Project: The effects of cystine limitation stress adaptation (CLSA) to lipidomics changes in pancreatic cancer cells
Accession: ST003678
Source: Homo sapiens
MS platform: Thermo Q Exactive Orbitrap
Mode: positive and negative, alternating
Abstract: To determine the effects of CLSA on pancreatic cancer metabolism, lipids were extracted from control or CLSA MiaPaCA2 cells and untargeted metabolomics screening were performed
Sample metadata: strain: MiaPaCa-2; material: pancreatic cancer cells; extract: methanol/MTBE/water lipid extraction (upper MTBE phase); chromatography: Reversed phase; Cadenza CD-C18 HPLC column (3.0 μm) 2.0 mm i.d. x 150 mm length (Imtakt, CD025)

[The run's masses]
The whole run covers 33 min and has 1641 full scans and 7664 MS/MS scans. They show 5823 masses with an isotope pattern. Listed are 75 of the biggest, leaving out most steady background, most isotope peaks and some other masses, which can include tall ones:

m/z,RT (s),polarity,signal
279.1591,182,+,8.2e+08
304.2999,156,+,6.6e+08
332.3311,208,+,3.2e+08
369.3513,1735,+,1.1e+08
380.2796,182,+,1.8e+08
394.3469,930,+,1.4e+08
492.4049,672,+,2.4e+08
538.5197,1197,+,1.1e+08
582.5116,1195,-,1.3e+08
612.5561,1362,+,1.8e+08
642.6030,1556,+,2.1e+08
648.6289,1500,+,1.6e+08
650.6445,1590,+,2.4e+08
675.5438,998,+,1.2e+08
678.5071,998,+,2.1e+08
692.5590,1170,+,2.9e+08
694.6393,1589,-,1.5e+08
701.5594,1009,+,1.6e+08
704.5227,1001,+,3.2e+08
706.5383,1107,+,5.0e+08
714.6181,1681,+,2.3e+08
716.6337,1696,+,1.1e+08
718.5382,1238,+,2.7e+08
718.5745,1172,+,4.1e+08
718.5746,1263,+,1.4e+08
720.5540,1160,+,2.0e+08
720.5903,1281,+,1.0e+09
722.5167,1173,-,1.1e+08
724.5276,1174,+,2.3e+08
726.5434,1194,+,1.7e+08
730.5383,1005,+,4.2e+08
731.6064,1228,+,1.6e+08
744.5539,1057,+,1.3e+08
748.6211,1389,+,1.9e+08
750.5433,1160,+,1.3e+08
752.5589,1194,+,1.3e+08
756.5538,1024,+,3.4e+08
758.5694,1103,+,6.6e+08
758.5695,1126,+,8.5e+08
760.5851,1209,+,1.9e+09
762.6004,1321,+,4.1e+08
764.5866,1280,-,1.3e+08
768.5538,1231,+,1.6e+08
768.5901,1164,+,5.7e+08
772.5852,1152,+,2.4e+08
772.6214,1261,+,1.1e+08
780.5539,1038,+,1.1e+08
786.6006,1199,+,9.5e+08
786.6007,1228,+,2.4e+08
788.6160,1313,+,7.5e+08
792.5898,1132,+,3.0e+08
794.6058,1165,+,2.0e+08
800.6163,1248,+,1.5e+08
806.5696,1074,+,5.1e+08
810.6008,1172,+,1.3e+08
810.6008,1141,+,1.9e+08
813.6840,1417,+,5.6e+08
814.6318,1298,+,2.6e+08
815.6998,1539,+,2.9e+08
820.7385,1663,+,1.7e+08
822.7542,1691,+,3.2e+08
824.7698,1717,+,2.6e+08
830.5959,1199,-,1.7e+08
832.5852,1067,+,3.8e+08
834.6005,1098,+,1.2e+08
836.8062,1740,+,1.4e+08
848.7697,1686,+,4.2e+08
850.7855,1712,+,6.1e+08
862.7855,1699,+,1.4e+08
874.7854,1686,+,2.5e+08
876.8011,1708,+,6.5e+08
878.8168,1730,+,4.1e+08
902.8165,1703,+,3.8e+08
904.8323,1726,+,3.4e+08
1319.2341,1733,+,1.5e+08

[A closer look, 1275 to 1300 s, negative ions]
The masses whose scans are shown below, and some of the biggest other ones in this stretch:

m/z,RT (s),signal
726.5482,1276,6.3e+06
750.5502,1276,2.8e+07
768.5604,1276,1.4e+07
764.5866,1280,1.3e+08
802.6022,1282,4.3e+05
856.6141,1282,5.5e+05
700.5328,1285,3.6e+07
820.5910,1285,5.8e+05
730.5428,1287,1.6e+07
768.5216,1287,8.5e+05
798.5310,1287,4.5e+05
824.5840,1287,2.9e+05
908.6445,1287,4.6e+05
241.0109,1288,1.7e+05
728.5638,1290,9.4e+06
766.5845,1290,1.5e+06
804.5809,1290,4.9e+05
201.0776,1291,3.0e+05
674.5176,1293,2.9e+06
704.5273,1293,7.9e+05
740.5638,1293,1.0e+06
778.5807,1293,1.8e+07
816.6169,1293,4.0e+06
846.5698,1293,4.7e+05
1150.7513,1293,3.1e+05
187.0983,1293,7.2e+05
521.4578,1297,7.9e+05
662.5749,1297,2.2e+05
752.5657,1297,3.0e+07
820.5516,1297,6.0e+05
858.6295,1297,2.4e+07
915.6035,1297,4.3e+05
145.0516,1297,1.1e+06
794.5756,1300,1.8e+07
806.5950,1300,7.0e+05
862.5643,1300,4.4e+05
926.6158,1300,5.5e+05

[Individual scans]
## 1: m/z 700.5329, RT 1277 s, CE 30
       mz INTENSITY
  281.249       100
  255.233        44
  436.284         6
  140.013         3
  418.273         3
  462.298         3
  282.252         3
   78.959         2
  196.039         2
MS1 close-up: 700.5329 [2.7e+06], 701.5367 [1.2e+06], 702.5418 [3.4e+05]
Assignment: C39H75NO7P-; most likely C39H76NO7P as [M-H]-. No structure assigned. Class: Glycerophospholipids.
Fragment ions: m/z 436.284 C21H43NO6P-; m/z 281.249 C18H33O2-; m/z 255.233 C16H31O2-

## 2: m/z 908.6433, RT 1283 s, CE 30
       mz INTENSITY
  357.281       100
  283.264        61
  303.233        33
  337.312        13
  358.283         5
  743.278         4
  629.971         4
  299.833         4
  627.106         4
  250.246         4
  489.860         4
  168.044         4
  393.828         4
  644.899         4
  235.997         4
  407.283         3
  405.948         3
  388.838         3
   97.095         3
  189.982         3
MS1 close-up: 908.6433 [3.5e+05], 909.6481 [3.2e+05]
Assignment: Probably PC 42:5, C50H90NO8P, as [M+HCOO]-. This scan alone may not settle the call.
Fragment ions: m/z 357.281 C24H37O2-; m/z 337.312 C22H41O2-; m/z 303.233 C20H31O2-; m/z 283.264 C18H35O2-

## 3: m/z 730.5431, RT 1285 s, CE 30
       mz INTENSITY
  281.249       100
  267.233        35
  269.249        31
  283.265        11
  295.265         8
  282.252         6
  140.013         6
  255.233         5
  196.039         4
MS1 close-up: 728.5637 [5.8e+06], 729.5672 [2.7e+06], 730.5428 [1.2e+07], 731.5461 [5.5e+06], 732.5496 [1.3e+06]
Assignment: Lipid: PE 35:1 (C40H78NO8P, [M-H]-).
Fragment ions: m/z 295.265 C19H35O2-; m/z 283.265 C18H35O2-; m/z 281.249 C18H33O2-; m/z 269.249 C17H33O2-; m/z 267.233 C17H31O2-; m/z 255.233 C16H31O2-; m/z 140.013 C2H7NO4P-

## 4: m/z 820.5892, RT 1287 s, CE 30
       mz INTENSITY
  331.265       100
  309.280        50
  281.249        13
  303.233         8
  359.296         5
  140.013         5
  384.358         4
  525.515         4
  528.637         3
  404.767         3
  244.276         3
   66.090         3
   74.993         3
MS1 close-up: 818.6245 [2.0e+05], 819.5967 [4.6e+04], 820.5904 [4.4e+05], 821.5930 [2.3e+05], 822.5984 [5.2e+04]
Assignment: Lipid: PE 20:1_22:4 (C47H84NO8P, [M-H]-). Chain lengths come from the fragments; sn-positions and double-bond positions are open.
Fragment ions: m/z 359.296 C24H39O2-; m/z 331.265 C22H35O2-; m/z 309.280 C20H37O2-; m/z 303.233 C20H31O2-; m/z 281.249 C18H33O2-

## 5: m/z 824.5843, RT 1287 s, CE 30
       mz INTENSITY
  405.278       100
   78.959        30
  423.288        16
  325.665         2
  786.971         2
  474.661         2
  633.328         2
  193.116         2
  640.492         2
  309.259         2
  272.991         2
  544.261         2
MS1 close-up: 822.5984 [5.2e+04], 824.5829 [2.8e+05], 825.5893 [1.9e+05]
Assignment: Ion formula C46H83NO9P-; adduct and structure open. Class: Glycerophospholipids.
Fragment ions: m/z 423.288 C21H44O6P-; m/z 405.278 C21H42O5P-; m/z 78.959 O3P-

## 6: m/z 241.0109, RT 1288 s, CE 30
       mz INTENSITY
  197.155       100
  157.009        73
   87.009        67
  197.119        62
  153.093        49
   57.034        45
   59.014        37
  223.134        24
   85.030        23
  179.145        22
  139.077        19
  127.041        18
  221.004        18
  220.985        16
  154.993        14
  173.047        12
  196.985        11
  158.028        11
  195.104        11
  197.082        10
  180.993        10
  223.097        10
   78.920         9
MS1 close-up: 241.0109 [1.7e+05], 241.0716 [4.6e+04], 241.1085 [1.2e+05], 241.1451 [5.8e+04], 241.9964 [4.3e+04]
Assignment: Best ion formula, uncertain: C6H10O8P-. May be an in-source fragment. The spectrum may be mixed.

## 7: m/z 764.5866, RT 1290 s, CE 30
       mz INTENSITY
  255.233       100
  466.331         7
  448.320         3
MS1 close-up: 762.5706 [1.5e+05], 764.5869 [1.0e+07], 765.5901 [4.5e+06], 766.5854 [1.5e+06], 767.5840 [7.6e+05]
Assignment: C41H83NO9P-; most likely C40H82NO7P as [M+HCOO]-. No structure assigned. Class: Glycerophospholipids.
Fragment ions: m/z 466.331 C23H49NO6P-; m/z 255.233 C16H31O2-

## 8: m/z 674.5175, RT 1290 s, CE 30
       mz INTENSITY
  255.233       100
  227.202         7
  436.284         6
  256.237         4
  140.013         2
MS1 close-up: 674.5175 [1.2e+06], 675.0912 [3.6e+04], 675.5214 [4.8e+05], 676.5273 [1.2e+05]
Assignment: C37H73NO7P-; most likely C37H74NO7P as [M-H]-. No structure assigned. Class: Glycerophospholipids.
Fragment ions: m/z 436.284 C21H43NO6P-; m/z 255.233 C16H31O2-; m/z 227.202 C14H27O2-

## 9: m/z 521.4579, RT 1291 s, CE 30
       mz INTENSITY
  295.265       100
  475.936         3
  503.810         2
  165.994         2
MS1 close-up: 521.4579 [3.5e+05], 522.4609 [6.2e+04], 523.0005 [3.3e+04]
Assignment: Best ion formula, uncertain: C33H61O4-. Class: Fatty Acyls.
Fragment ions: m/z 295.265 C19H35O2-

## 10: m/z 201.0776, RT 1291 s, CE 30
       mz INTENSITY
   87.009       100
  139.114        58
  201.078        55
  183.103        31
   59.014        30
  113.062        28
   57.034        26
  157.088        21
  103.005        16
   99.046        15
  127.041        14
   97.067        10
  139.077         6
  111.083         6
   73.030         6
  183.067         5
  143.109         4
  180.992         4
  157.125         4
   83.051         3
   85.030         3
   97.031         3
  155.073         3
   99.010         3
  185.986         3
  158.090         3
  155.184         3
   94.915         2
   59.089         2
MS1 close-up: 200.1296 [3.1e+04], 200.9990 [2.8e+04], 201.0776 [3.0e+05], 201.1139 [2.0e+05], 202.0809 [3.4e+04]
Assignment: Best ion formula, uncertain: C9H13O5-.
Fragment ions: m/z 201.078 C9H13O5- (precursor); m/z 183.067 C9H11O4- (H2O lost); m/z 157.088 C8H13O3- (CO2 lost); m/z 139.077 C8H11O2- (CH2O3 lost); m/z 127.041 C6H7O3- (C3H6O2 lost); m/z 111.083 C7H11O- (C2H2O4 lost); m/z 103.005 C3H3O4- (C6H10O lost); m/z 99.046 C5H7O2-; m/z 97.067 C6H9O-; m/z 87.009 C3H3O3-; m/z 73.030 C3H5O2-; m/z 59.014 C2H3O2-; m/z 57.034 C3H5O-

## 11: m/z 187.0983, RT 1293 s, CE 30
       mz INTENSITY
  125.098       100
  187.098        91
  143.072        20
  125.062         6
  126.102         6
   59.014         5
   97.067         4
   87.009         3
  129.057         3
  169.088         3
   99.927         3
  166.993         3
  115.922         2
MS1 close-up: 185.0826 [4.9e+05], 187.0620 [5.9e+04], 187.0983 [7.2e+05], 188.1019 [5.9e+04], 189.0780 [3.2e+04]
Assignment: Best ion formula, uncertain: C9H15O4-. This spectrum alone may not be enough to confirm it.
Fragment ions: m/z 187.098 C9H15O4- (precursor); m/z 143.072 C7H11O3- (C2H4O lost); m/z 125.098 C8H13O- (CH2O3 lost); m/z 125.062 C7H9O2- (C2H6O2 lost); m/z 59.014 C2H3O2-

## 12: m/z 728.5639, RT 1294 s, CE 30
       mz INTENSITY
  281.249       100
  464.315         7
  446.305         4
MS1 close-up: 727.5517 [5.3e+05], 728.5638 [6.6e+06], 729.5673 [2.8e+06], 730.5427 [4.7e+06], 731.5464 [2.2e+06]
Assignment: Best ion formula, uncertain: C41H79NO7P-. Class: Glycerophospholipids.
Fragment ions: m/z 464.315 C23H47NO6P-; m/z 281.249 C18H33O2-

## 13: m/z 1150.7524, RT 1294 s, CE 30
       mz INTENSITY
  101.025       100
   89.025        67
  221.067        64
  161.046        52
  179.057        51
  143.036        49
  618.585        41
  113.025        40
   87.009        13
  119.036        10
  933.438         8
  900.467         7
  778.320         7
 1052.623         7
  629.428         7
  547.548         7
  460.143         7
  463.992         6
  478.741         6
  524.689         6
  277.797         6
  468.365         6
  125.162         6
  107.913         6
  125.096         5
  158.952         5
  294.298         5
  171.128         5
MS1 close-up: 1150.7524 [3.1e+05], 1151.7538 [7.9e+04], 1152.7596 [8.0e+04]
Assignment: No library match. No formula scored well. Low-mass fragments fit 89.025 C3H5O3-, 87.009 C3H3O3-. Possible markers: 89.025 (lactate).

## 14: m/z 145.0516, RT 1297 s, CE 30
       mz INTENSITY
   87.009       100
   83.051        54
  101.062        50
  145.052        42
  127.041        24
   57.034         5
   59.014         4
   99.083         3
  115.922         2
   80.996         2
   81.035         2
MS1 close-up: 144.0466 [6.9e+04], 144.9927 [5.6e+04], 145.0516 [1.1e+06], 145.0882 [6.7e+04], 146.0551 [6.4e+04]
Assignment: Best ion formula, uncertain: C6H9O4-.
Fragment ions: m/z 145.052 C6H9O4- (precursor); m/z 127.041 C6H7O3- (H2O lost); m/z 101.062 C5H9O2- (CO2 lost); m/z 87.009 C3H3O3- (C3H6O lost); m/z 83.051 C5H7O- (CH2O3 lost); m/z 57.034 C3H5O- (C3H4O3 lost)

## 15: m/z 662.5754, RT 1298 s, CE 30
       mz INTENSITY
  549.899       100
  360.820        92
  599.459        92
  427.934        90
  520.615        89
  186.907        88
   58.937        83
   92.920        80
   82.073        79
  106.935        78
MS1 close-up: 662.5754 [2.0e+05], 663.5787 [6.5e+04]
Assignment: Likely inorganic or metal-containing ion.

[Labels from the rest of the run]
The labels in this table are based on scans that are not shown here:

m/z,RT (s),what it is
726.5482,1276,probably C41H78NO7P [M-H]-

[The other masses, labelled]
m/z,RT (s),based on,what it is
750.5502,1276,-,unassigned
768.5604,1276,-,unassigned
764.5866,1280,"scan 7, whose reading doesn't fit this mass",unassigned
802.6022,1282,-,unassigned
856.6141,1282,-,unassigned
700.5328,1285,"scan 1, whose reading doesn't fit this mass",unassigned
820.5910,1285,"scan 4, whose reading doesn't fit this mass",unassigned
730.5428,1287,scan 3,"PE 35:1, C40H78NO8P [M-H]-"
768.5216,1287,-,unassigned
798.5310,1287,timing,probably [M-H+HCOONa]- of the molecule that gives 730.5428 (PE 35:1)
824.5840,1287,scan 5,C46H83NO9P-
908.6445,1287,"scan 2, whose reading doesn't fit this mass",unassigned
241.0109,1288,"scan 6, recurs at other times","tentatively C6H10O8P- (the spectrum may be mixed) (perhaps background, or a peak's tail)"
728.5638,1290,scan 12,tentatively C41H79NO7P-
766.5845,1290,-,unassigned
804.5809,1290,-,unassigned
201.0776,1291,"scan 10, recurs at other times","tentatively C9H13O5- (perhaps background, or a peak's tail)"
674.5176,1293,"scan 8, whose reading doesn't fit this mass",unassigned
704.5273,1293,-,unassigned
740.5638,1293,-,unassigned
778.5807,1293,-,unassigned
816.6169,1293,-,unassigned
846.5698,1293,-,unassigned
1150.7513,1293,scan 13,unassigned
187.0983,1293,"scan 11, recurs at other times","tentatively C9H15O4- (perhaps background, or a peak's tail)"
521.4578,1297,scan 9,tentatively C33H61O4-
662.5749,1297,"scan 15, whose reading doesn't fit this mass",unassigned
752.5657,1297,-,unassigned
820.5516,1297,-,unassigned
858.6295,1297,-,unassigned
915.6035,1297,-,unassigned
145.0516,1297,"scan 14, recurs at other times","tentatively C6H9O4- (perhaps background, or a peak's tail)"
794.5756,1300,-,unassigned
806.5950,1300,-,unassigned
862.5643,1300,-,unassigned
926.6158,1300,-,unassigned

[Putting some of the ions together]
- At 1287 s, 2 masses probably come from one molecule, PE 35:1 (C40H78NO8P): 730.5428 [M-H]- and 798.5310 [M-H+HCOONa]-.